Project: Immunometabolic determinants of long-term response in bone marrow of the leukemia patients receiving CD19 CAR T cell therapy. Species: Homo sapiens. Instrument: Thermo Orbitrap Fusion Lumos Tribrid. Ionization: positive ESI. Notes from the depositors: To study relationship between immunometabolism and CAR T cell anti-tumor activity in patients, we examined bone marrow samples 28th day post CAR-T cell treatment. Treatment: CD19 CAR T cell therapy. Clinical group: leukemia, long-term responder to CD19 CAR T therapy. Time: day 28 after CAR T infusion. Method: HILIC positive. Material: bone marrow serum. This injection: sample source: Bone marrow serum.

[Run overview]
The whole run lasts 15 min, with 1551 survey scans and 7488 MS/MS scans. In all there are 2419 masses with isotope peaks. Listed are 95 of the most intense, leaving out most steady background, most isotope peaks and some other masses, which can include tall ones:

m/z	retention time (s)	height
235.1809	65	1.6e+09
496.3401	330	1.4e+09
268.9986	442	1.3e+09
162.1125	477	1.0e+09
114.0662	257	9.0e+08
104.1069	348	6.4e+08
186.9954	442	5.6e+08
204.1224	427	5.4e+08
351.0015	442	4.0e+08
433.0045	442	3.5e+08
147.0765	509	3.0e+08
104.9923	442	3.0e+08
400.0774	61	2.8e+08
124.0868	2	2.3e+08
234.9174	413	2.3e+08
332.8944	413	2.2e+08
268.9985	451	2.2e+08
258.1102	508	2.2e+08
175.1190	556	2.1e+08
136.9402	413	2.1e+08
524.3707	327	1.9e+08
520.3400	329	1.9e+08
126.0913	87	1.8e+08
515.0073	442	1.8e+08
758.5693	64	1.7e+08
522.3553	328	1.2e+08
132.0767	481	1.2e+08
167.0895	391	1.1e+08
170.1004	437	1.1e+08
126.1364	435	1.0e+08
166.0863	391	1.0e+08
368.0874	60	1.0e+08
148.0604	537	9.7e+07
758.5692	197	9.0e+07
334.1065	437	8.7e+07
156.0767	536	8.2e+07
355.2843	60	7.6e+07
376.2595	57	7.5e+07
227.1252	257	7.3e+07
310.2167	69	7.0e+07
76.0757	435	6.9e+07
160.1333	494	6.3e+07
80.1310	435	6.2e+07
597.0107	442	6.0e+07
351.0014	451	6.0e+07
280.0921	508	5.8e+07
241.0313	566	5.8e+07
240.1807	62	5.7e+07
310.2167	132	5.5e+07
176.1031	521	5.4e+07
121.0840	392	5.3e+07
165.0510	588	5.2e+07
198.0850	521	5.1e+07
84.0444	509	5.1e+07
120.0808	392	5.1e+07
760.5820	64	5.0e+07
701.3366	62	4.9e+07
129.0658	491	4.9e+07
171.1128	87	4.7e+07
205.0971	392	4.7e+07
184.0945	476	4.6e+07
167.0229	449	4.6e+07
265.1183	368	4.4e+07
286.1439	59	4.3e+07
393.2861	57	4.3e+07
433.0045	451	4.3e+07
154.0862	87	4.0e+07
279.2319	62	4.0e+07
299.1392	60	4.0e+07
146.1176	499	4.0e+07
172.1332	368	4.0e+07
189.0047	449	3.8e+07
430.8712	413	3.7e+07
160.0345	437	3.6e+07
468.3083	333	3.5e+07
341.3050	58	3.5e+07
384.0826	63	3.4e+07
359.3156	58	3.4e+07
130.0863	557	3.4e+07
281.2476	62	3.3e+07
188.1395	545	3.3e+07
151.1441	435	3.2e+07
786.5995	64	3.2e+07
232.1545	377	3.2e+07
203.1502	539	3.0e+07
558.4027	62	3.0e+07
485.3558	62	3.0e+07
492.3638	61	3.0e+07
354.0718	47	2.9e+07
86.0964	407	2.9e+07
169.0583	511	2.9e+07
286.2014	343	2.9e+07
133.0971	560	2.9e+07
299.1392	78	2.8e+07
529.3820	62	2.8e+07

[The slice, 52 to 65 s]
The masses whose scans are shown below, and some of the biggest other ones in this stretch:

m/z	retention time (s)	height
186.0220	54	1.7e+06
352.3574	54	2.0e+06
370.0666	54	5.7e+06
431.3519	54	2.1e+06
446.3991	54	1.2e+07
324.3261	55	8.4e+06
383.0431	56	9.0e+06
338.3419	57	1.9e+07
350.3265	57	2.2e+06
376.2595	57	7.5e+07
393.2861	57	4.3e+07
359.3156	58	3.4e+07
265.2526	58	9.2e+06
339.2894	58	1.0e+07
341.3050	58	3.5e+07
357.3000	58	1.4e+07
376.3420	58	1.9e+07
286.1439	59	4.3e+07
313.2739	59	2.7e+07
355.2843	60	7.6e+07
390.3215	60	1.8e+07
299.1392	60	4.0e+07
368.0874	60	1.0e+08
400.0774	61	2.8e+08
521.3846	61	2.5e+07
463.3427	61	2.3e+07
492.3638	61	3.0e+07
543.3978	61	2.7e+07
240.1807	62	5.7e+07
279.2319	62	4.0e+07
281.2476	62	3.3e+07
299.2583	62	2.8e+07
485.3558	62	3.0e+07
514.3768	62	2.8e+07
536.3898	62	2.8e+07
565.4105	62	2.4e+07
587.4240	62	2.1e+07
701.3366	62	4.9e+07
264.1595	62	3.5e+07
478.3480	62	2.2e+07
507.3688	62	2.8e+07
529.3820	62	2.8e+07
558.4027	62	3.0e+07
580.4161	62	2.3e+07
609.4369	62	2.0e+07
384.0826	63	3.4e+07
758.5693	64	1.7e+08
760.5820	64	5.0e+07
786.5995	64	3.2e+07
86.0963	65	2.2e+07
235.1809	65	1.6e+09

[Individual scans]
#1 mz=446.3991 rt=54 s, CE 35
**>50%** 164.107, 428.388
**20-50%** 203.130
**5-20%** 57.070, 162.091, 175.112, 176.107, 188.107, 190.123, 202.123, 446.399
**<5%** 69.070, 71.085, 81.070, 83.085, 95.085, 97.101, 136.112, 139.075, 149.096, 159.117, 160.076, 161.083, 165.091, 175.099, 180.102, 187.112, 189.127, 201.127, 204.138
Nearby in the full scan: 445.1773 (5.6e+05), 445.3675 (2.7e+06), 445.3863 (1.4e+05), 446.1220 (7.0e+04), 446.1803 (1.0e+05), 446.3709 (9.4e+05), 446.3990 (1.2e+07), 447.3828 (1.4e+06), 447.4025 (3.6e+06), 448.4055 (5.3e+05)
The ion is C29H52NO2+. Estimated probability 0.91. Class: Prenol lipids.
Annotated peaks:
57.070 = C4H9+
162.091 = C10H12NO+
164.107 = C10H14NO+
175.112 = C12H15O+
176.107 = C11H14NO+
180.102 = C10H14NO2+
188.107 = C12H14NO+
190.123 = C12H16NO+
202.123 = C13H16NO+
203.130 = C13H17NO+•
204.138 = C13H18NO+
428.388 = C29H50NO+ (H2O lost)
446.399 = C29H52NO2+ (precursor)
Possible structures for C29H51NO2 [M+H]+ (probability):
Cc1c(C)c2c(c(C)c1NO)CCC(C)(CCCC(C)CCCC(C)CCCC(C)C)O2, p=0.18
something else, p=0.82

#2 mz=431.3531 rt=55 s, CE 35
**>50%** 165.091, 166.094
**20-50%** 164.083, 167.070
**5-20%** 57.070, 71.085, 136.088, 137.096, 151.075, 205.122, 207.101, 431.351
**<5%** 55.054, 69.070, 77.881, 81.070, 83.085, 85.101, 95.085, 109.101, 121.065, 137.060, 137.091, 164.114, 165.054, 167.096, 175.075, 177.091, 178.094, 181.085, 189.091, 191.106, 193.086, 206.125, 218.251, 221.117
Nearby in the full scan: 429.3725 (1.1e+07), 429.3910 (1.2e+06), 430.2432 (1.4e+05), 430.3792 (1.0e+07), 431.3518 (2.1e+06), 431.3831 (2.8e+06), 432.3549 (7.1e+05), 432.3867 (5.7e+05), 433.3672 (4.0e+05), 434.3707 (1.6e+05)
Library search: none. No confident formula. Small ions: 167.070 C9H11O3+, 165.091 C10H13O2+, 151.075 C9H11O2+, 137.096 C9H13O+, 71.085 C5H11+, 57.070 C4H9+. The spectrum may be mixed.

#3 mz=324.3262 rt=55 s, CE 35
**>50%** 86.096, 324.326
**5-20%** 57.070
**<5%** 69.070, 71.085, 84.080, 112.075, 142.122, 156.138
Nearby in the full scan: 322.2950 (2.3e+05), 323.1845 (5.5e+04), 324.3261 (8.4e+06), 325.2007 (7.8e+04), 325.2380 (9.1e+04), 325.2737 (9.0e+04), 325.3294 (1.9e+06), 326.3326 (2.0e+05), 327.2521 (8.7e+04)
Likely formula C21H41NO ([M+H]+, ion C21H42NO+). Estimated probability 0.71.
Annotated peaks:
57.070 = C4H9+
69.070 = C5H9+
86.096 = C5H12N+
112.075 = C6H10NO+
156.138 = C9H18NO+ (C12H24 lost)
324.326 = C21H42NO+ (precursor)

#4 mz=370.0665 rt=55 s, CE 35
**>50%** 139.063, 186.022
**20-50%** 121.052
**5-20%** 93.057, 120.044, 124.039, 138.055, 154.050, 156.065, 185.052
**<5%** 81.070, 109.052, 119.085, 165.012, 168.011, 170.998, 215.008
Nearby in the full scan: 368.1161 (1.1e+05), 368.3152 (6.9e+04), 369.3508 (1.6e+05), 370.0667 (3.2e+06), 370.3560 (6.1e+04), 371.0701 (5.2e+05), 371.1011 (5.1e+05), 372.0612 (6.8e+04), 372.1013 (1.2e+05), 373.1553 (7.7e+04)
[M+H]+ of C15H13F2N3O4S; best candidate, uncertain: COc1c(CS(=O)c2nc3ccc(OC(F)F)cc3[nH]2)[nH]ccc1=O. Estimated probability 0.54.
Annotated peaks:
93.057 = C6H7N+•
124.039 = C6H6NO2+
185.052 = C8H7F2N2O+ (C7H7NO3S lost)
Possible structures for C15H13F2N3O4S [M+H]+ (probability):
COc1c(CS(=O)c2nc3ccc(OC(F)F)cc3[nH]2)[nH]ccc1=O, p=0.54
COc1ccnc(CS(=O)c2nc3ccc(OC(F)F)cc3[nH]2)c1O (in silico), p=0.03
something else, p=0.43

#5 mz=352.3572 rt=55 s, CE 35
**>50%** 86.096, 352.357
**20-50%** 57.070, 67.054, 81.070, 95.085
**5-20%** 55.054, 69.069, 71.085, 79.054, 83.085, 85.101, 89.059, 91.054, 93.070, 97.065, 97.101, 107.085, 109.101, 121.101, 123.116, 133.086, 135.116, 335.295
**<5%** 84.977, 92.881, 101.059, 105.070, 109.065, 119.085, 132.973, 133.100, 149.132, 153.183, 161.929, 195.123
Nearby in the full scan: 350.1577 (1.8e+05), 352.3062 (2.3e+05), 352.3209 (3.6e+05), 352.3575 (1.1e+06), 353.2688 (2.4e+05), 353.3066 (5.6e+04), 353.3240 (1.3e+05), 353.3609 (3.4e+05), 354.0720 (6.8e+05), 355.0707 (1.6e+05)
Ion formula probably C23H46NO+. Estimated probability 0.53.
Annotated peaks:
55.054 = C4H7+
57.070 = C4H9+
67.054 = C5H7+
69.069 = C5H9+
71.085 = C5H11+
79.054 = C6H7+
81.070 = C6H9+
83.085 = C6H11+
85.101 = C6H13+
86.096 = C5H12N+
91.054 = C7H7+
93.070 = C7H9+
95.085 = C7H11+
97.065 = C6H9O+
97.101 = C7H13+
105.070 = C8H9+
107.085 = C8H11+
109.065 = C7H9O+
109.101 = C8H13+
119.085 = C9H11+
121.101 = C9H13+
123.116 = C9H15+
133.100 = C10H13+
135.116 = C10H15+
149.132 = C11H17+
352.357 = C23H46NO+ (precursor)

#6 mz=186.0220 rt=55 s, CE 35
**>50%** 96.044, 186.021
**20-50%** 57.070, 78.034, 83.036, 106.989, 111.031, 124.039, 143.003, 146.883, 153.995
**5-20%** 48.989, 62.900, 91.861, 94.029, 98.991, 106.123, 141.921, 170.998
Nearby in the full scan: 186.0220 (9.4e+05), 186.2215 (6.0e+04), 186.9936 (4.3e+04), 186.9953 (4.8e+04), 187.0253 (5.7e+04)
Elutes with scan 4, which has this ion among its fragments, so it may be a piece broken off in the ion source. Without that clue: Likely formula C7H7NO3S ([M+H]+, ion C7H8NO3S+). A better scan would help confirm this. Estimated probability 0.76.
Annotated peaks:
78.034 = C5H4N+ (C2H4O3S lost)
94.029 = C5H4NO+ (C2H4O2S lost)
96.044 = C5H6NO+ (C2H2O2S lost)
111.031 = C5H5NO2+•
124.039 = C6H6NO2+ (CH2OS lost)
143.003 = C5H5NO2S+•
153.995 = C6H4NO2S+ (CH4O lost)
170.998 = C6H5NO3S+•
186.021 = C7H8NO3S+ (precursor)

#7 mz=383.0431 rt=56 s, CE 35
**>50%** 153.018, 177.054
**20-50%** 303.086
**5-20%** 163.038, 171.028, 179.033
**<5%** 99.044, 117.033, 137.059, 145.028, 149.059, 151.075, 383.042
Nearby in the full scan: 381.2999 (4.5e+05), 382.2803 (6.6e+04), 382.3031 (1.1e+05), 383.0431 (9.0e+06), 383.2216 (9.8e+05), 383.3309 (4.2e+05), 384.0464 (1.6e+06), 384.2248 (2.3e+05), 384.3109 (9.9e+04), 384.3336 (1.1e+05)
Likely formula C16H14O9S ([M+H]+, ion C16H15O9S+). Estimated probability 0.97.
Annotated peaks:
99.044 = C5H7O2+
145.028 = C9H5O2+
149.059 = C9H9O2+
153.018 = C7H5O4+
163.038 = C9H7O3+
171.028 = C7H7O5+
177.054 = C10H9O3+
179.033 = C9H7O4+
303.086 = C16H15O6+ (SO3 lost)
383.042 = C16H15O9S+ (precursor)
Possible structures for C16H14O9S [M+H]+ (probability):
Hesperetin 7-sulfate, COc1ccc(C2CC(=O)c3c(O)cc(OS(=O)(=O)O)cc3O2)cc1O, p=0.09
COc1cc(C2CC(=O)c3c(O)cc(OS(=O)(=O)O)cc3O2)ccc1O, p=0.04
something else, p=0.87

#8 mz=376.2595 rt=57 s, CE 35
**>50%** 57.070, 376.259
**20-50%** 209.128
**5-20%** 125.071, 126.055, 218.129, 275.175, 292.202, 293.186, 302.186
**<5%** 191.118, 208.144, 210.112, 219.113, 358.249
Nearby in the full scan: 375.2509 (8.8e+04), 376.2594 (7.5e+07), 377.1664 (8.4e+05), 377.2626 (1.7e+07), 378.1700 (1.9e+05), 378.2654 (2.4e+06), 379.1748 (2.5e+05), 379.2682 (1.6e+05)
[M+H]+ of C21H33N3O3; a weak lead is CC(C)(C)C(=O)Nc1cc(NC(=O)C(C)(C)C)cc(NC(=O)C(C)(C)C)c1 or something close to it. Estimated probability 0.53. Class: Benzene and substituted derivatives.
Annotated peaks:
57.070 = C4H9+
125.071 = C6H9N2O+
126.055 = C6H8NO2+
208.144 = C11H18N3O+ (C10H16O2 lost)
209.128 = C11H17N2O2+ (C10H17NO lost)
218.129 = C12H16N3O+ (C9H18O2 lost)
219.113 = C12H15N2O2+ (C9H19NO lost)
275.175 = C16H23N2O2+ (C5H11NO lost)
292.202 = C18H28O3+•
302.186 = C19H26O3+•
376.259 = C21H34N3O3+ (precursor)
Possible structures for C21H33N3O3 [M+H]+ (probability):
CC(C)(C)C(=O)Nc1cc(NC(=O)C(C)(C)C)cc(NC(=O)C(C)(C)C)c1, p=0.44
something else, p=0.56

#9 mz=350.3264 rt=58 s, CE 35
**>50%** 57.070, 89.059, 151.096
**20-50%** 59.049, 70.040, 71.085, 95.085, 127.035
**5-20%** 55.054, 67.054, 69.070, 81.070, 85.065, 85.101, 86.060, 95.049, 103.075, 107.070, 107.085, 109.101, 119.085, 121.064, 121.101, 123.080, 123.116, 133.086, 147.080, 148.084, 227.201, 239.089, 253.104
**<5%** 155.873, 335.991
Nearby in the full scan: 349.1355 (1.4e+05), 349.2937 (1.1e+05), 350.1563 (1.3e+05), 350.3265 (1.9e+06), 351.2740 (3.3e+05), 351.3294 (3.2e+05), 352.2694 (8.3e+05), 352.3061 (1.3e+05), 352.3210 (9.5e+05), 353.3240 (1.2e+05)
[M+NH4]+ of C19H40O4; a weak lead is 2-[2-(2-tridecoxyethoxy)ethoxy]ethanol, CCCCCCCCCCCCCOCCOCCOCCO or something close to it. Estimated probability 0.51.
Annotated peaks:
55.054 = C4H7+
57.070 = C4H9+
59.049 = C3H7O+
67.054 = C5H7+
69.070 = C5H9+
71.085 = C5H11+
81.070 = C6H9+
85.065 = C5H9O+
85.101 = C6H13+
95.049 = C6H7O+
95.085 = C7H11+
103.075 = C5H11O2+
107.070 = C4H11O3+
107.085 = C8H11+
109.101 = C8H13+
119.085 = C9H11+
121.101 = C9H13+
123.080 = C8H11O+
123.116 = C9H15+
151.096 = C6H15O4+ (C13H29N lost)
Possible structures for C19H40O4 [M+NH4]+ (probability):
2-[2-(2-tridecoxyethoxy)ethoxy]ethanol, CCCCCCCCCCCCCOCCOCCOCCO, p=0.25
2-[2-[2-(11-methyldodecoxy)ethoxy]ethoxy]ethanol, CC(C)CCCCCCCCCCOCCOCCOCCO, p=0.04
something else, p=0.71

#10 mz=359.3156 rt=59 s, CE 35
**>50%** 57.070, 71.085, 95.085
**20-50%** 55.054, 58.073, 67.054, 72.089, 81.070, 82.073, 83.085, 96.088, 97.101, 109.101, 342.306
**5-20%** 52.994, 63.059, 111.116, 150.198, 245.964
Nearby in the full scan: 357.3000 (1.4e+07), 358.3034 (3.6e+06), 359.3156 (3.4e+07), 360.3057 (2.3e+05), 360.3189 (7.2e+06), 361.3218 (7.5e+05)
Level 3: C21H42O4 | [M+H]+ | MG 18:0 or isomer.
Annotated peaks:
55.054 = C4H7+
57.070 = C4H9+
67.054 = C5H7+
71.085 = C5H11+
81.070 = C6H9+
83.085 = C6H11+
95.085 = C7H11+
97.101 = C7H13+
109.101 = C8H13+
111.116 = C8H15+

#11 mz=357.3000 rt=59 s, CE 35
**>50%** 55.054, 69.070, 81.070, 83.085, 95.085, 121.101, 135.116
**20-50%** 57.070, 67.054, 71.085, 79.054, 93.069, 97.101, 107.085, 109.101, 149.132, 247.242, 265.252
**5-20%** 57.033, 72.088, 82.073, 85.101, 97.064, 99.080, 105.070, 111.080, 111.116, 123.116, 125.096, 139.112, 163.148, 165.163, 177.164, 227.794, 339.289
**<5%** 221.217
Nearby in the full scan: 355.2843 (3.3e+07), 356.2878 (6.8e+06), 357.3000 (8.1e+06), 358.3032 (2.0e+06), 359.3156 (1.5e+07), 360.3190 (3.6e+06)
Lipid MG 18:1 (C21H40O4, [M+H]+); chains and positions are not fixed. Estimated probability 0.98.
Annotated peaks:
55.054 = C4H7+
57.033 = C3H5O+
57.070 = C4H9+
67.054 = C5H7+
69.070 = C5H9+
71.085 = C5H11+
79.054 = C6H7+
81.070 = C6H9+
83.085 = C6H11+
85.101 = C6H13+
93.069 = C7H9+
95.085 = C7H11+
97.064 = C6H9O+
97.101 = C7H13+
99.080 = C6H11O+
105.070 = C8H9+
107.085 = C8H11+
109.101 = C8H13+
111.080 = C7H11O+
111.116 = C8H15+
121.101 = C9H13+
123.116 = C9H15+
125.096 = C8H13O+
135.116 = C10H15+
139.112 = C9H15O+
149.132 = C11H17+
163.148 = C12H19+
165.163 = C12H21+ (C9H20O4 lost)
177.164 = C13H21+
247.242 = C18H31+
265.252 = C18H33O+ (C3H8O3 lost)
339.289 = C21H39O3+ (H2O lost)

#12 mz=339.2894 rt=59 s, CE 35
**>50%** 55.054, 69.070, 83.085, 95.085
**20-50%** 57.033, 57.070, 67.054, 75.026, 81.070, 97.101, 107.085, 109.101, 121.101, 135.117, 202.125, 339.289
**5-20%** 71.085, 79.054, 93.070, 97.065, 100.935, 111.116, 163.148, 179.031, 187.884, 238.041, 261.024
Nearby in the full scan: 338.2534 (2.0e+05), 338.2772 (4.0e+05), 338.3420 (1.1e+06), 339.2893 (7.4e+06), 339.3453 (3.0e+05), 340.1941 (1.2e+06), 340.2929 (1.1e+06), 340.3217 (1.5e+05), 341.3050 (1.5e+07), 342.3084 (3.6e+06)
Elutes with scan 11, and together they fit one molecule, C21H40O4, as [M+H]+ there and [M+H-H2O]+ here. So this ion is probably C21H39O3+.
Annotated peaks:
55.054 = C4H7+
57.033 = C3H5O+
57.070 = C4H9+
67.054 = C5H7+
69.070 = C5H9+
71.085 = C5H11+
79.054 = C6H7+
81.070 = C6H9+
83.085 = C6H11+
93.070 = C7H9+
95.085 = C7H11+
97.065 = C6H9O+
97.101 = C7H13+
107.085 = C8H11+
109.101 = C8H13+
111.116 = C8H15+
121.101 = C9H13+
135.117 = C10H15+
163.148 = C12H19+ (C9H20O3 lost)
339.289 = C21H39O3+ (precursor)

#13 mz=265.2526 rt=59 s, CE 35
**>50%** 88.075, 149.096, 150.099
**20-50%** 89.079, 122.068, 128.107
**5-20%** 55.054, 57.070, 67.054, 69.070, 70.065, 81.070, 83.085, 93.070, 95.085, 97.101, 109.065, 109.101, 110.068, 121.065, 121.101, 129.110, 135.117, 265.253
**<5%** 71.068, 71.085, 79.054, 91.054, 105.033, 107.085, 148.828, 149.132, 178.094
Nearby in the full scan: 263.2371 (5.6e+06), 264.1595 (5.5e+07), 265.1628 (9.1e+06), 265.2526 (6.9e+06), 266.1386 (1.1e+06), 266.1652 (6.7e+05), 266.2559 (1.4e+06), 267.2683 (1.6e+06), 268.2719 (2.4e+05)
Appears at about the same time as scan 11, whose fragments include this mass, so it may be a piece broken off in the ion source. Going by this scan only: The ion is C18H33O+. Some main peaks are unassigned, so the spectrum may be mixed. The spectrum may be mixed.

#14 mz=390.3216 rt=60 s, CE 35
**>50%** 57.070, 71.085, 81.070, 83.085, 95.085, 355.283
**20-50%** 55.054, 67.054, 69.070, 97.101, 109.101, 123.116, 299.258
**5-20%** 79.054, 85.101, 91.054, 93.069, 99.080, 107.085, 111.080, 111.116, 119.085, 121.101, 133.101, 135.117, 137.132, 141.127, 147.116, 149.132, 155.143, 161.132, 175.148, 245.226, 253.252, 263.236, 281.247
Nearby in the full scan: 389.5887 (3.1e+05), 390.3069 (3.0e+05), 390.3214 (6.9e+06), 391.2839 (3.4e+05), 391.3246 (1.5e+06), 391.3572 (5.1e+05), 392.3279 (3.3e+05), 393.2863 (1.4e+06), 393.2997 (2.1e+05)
A weak lead: MG 18:1;O, C21H40O5, [M+NH4]+. Estimated probability 0.68.
Annotated peaks:
55.054 = C4H7+
57.070 = C4H9+
67.054 = C5H7+
69.070 = C5H9+
71.085 = C5H11+
79.054 = C6H7+
81.070 = C6H9+
83.085 = C6H11+
85.101 = C6H13+
91.054 = C7H7+
93.069 = C7H9+
95.085 = C7H11+
97.101 = C7H13+
99.080 = C6H11O+
107.085 = C8H11+
109.101 = C8H13+
111.080 = C7H11O+
111.116 = C8H15+
119.085 = C9H11+
121.101 = C9H13+
123.116 = C9H15+
133.101 = C10H13+
135.117 = C10H15+
137.132 = C10H17+
141.127 = C9H17O+
147.116 = C11H15+
149.132 = C11H17+
155.143 = C10H19O+
161.132 = C12H17+
175.148 = C13H19+
245.226 = C18H29+
253.252 = C17H33O+ (C4H11NO4 lost)
263.236 = C18H31O+
281.247 = C18H33O2+
299.258 = C18H35O3+ (C3H9NO2 lost)
355.283 = C21H39O4+ (H2O + NH3 lost)

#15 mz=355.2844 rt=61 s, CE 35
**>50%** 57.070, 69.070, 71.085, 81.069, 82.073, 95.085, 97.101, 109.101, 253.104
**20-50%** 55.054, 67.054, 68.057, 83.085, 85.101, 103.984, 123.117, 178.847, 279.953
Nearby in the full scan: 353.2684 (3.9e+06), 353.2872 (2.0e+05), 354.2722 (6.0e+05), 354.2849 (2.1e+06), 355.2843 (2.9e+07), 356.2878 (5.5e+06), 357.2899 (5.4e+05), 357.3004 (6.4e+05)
Appears at about the same time as scan 14, and together they fit one molecule, C21H40O5, as [M+NH4]+ there and [M+H-H2O]+ here. The ion is then C21H39O4+.
Annotated peaks:
55.054 = C4H7+
57.070 = C4H9+
67.054 = C5H7+
69.070 = C5H9+
71.085 = C5H11+
81.069 = C6H9+
83.085 = C6H11+
85.101 = C6H13+
95.085 = C7H11+
97.101 = C7H13+
109.101 = C8H13+
123.117 = C9H15+

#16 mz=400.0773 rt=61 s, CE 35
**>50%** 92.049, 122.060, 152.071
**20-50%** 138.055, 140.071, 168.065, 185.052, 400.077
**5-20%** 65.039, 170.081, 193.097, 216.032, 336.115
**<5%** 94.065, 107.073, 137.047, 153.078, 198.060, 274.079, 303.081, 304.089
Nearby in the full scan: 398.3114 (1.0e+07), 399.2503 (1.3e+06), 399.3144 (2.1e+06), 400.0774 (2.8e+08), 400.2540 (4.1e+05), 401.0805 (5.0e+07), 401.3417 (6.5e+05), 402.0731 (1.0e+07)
[M+H]+ of C16H15F2N3O5S; a weak lead is COc1ccnc(CS(=O)(=O)c2nc3ccc(OC(F)F)cc3[nH]2)c1OC or something close to it. Estimated probability 0.53.
Annotated peaks:
185.052 = C8H7F2N2O+
336.115 = C16H16F2N3O3+ (O2S lost)
400.077 = C16H16F2N3O5S+ (precursor)
Possible structures for C16H15F2N3O5S [M+H]+ (probability):
COc1ccnc(CS(=O)(=O)c2nc3ccc(OC(F)F)cc3[nH]2)c1OC, p=0.49
something else, p=0.51

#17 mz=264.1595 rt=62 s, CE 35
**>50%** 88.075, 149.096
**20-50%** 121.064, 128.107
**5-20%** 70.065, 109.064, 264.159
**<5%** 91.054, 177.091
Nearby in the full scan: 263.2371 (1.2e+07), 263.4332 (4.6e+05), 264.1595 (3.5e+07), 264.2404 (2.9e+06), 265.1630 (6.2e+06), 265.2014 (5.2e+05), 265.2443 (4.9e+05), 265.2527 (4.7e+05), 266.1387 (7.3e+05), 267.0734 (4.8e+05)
Likely formula C15H21NO3 ([M+H]+, ion C15H22NO3+). Estimated probability 0.99. Class: Organooxygen compounds.
Annotated peaks:
70.065 = C4H8N+ (C11H14O3 lost)
88.075 = C4H10NO+ (C11H12O2 lost)
109.064 = C7H9O+ (C8H13NO2 lost)
121.064 = C8H9O+ (C7H13NO2 lost)
128.107 = C7H14NO+ (C8H8O2 lost)
149.096 = C10H13O+ (C5H9NO2 lost)
264.159 = C15H22NO3+ (precursor)
Possible structures for C15H21NO3 [M+H]+ (probability):
1-(4-methoxyphenyl)-2-methyl-2-morpholin-4-ylpropan-1-one, COc1ccc(C(=O)C(C)(C)N2CCOCC2)cc1, p=0.49
1-(3-methoxyphenyl)-2-methyl-2-morpholin-4-ylpropan-1-one, COc1cccc(C(=O)C(C)(C)N2CCOCC2)c1, p=0.26
something else, p=0.25

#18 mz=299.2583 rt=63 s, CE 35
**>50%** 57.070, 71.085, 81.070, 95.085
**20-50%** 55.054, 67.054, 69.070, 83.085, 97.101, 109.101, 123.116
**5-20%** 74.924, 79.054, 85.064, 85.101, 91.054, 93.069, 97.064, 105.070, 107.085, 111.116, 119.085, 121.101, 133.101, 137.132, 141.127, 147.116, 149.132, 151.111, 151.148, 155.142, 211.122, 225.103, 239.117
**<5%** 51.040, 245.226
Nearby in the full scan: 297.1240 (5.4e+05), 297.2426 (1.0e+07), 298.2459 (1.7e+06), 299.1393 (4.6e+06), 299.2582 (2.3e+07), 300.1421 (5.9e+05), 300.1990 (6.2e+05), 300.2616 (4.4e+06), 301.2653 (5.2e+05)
The ion is C18H35O3+. Estimated probability 1.00. Class: Fatty Acyls.
Annotated peaks:
55.054 = C4H7+
57.070 = C4H9+
67.054 = C5H7+
69.070 = C5H9+
71.085 = C5H11+
79.054 = C6H7+
81.070 = C6H9+
83.085 = C6H11+
85.064 = C5H9O+
85.101 = C6H13+
91.054 = C7H7+
93.069 = C7H9+
95.085 = C7H11+
97.064 = C6H9O+
97.101 = C7H13+
105.070 = C8H9+
107.085 = C8H11+
109.101 = C8H13+ (C10H22O3 lost)
111.116 = C8H15+ (C10H20O3 lost)
119.085 = C9H11+
121.101 = C9H13+
123.116 = C9H15+ (C9H20O3 lost)
133.101 = C10H13+
137.132 = C10H17+ (C8H18O3 lost)
141.127 = C9H17O+ (C9H18O2 lost)
147.116 = C11H15+
149.132 = C11H17+
151.111 = C10H15O+
151.148 = C11H19+ (C7H16O3 lost)
155.142 = C10H19O+ (C8H16O2 lost)
245.226 = C18H29+ (3 H2O lost)

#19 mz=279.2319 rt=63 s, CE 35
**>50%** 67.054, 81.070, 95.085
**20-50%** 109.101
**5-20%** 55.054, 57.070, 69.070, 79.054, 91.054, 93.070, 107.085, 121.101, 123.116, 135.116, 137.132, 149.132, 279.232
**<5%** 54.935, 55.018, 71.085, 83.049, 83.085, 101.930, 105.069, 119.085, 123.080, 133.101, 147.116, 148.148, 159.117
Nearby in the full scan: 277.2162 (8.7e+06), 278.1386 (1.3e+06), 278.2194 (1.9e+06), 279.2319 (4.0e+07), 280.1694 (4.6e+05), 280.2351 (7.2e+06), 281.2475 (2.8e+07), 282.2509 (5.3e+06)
The ion is C18H31O2+. Estimated probability 1.00. Class: Fatty Acyls.
Annotated peaks:
55.054 = C4H7+
57.070 = C4H9+
67.054 = C5H7+
69.070 = C5H9+
79.054 = C6H7+
81.070 = C6H9+ (C12H22O2 lost)
91.054 = C7H7+ (C11H24O2 lost)
93.070 = C7H9+ (C11H22O2 lost)
95.085 = C7H11+ (C11H20O2 lost)
107.085 = C8H11+ (C10H20O2 lost)
109.101 = C8H13+ (C10H18O2 lost)
119.085 = C9H11+ (C9H20O2 lost)
121.101 = C9H13+ (C9H18O2 lost)
123.116 = C9H15+ (C9H16O2 lost)
133.101 = C10H13+ (C8H18O2 lost)
135.116 = C10H15+ (C8H16O2 lost)
137.132 = C10H17+ (C8H14O2 lost)
149.132 = C11H17+ (C7H14O2 lost)
279.232 = C18H31O2+ (precursor)

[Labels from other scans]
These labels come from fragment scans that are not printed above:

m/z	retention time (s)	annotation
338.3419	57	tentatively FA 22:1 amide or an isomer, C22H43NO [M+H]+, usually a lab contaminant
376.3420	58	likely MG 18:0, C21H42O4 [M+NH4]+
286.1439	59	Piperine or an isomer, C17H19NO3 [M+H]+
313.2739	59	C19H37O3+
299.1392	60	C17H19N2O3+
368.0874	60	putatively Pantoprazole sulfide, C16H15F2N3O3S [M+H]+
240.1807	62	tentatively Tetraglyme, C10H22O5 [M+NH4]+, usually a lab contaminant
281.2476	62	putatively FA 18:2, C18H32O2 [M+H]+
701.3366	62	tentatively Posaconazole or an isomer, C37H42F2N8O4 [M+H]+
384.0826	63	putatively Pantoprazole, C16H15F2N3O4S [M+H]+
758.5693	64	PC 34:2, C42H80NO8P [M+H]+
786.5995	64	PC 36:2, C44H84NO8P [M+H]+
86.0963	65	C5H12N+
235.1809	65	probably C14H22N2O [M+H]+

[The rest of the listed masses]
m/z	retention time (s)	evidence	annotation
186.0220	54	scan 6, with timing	C7H8NO3S+, probably an in-source fragment of the molecule that gives 370.0666 (C15H13F2N3O4S)
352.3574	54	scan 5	tentatively C23H46NO+
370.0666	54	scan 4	tentatively COc1c(CS(=O)c2nc3ccc(OC(F)F)cc3[nH]2)[nH]ccc1=O, C15H13F2N3O4S [M+H]+
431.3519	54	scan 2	unlabelled
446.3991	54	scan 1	C29H52NO2+
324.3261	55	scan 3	probably C21H41NO [M+H]+
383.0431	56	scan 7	probably C16H14O9S [M+H]+
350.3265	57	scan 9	tentatively 2-[2-(2-tridecoxyethoxy)ethoxy]ethanol or an isomer, C19H40O4 [M+NH4]+, usually a lab contaminant
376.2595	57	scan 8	tentatively CC(C)(C)C(=O)Nc1cc(NC(=O)C(C)(C)C)cc(NC(=O)C(C)(C)C)c1 or an isomer, C21H33N3O3 [M+H]+, usually a lab contaminant
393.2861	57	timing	probably [M+NH4]+ of the molecule that gives 376.2595 (C21H33N3O3), usually a lab contaminant
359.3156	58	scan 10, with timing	probably [M+H]+ of the molecule that gives 376.3420 (likely MG 18:0)
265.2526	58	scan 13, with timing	C18H33O+, probably an in-source fragment of the molecule that gives 357.3000 (MG 18:1)
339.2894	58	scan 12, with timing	probably [M+H-H2O]+ of the molecule that gives 357.3000 (MG 18:1)
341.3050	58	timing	probably [M+H-H2O]+ of the molecule that gives 376.3420 (likely MG 18:0)
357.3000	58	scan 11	MG 18:1, C21H40O4 [M+H]+
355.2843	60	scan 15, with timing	probably [M+H-H2O]+ of the molecule that gives 390.3215 (tentatively MG 18:1;O)
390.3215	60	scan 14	tentatively MG 18:1;O, C21H40O5 [M+NH4]+
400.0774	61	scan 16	tentatively COc1ccnc(CS(=O)(=O)c2nc3ccc(OC(F)F)cc3[nH]2)c1OC or an isomer, C16H15F2N3O5S [M+H]+
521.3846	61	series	likely a PEG-type polymer or detergent, one of a series 44.026 Da apart in neutral mass
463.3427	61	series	likely a PEG-type polymer or detergent, one of a series 44.026 Da apart in neutral mass
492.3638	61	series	likely a PEG-type polymer or detergent, one of a series 44.026 Da apart in neutral mass
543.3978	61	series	likely a PEG-type polymer or detergent, one of a series 44.026 Da apart in neutral mass
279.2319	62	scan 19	C18H31O2+
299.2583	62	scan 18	C18H35O3+
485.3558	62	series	likely a PEG-type polymer or detergent, one of a series 44.026 Da apart in neutral mass
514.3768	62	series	likely a PEG-type polymer or detergent, one of a series 44.026 Da apart in neutral mass
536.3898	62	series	likely a PEG-type polymer or detergent, one of a series 44.026 Da apart in neutral mass
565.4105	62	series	likely a PEG-type polymer or detergent, one of a series 44.026 Da apart in neutral mass
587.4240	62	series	likely a PEG-type polymer or detergent, one of a series 44.026 Da apart in neutral mass
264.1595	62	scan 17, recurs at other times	probably C15H21NO3 [M+H]+ (perhaps background, or a peak's tail)
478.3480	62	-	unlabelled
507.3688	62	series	likely a PEG-type polymer or detergent, one of a series 44.026 Da apart in neutral mass
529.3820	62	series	likely a PEG-type polymer or detergent, one of a series 44.026 Da apart in neutral mass
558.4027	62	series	likely a PEG-type polymer or detergent, one of a series 44.026 Da apart in neutral mass
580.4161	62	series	likely a PEG-type polymer or detergent, one of a series 44.026 Da apart in neutral mass
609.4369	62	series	likely a PEG-type polymer or detergent, one of a series 44.026 Da apart in neutral mass
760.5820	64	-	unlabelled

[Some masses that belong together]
- At 54 s, 2 masses probably come from one molecule, tentatively COc1c(CS(=O)c2nc3ccc(OC(F)F)cc3[nH]2)[nH]ccc1=O (C15H13F2N3O4S): 370.0666 [M+H]+ and 186.0220 fragment.
- At 57 s, 2 masses probably come from one molecule, tentatively CC(C)(C)C(=O)Nc1cc(NC(=O)C(C)(C)C)cc(NC(=O)C(C)(C)C)c1 or an isomer (C21H33N3O3), usually a lab contaminant: 376.2595 [M+H]+ and 393.2861 [M+NH4]+.
- At 58 s, 3 masses probably come from one molecule, MG 18:1 (C21H40O4): 357.3000 [M+H]+, 339.2894 [M+H-H2O]+ and 265.2526 fragment.
- At 58 s, 3 masses probably come from one molecule, likely MG 18:0 (C21H42O4): 376.3420 [M+NH4]+, 359.3156 [M+H]+ and 341.3050 [M+H-H2O]+.
- At 60 s, 2 masses probably come from one molecule, tentatively MG 18:1;O (C21H40O5): 390.3215 [M+NH4]+ and 355.2843 [M+H-H2O]+.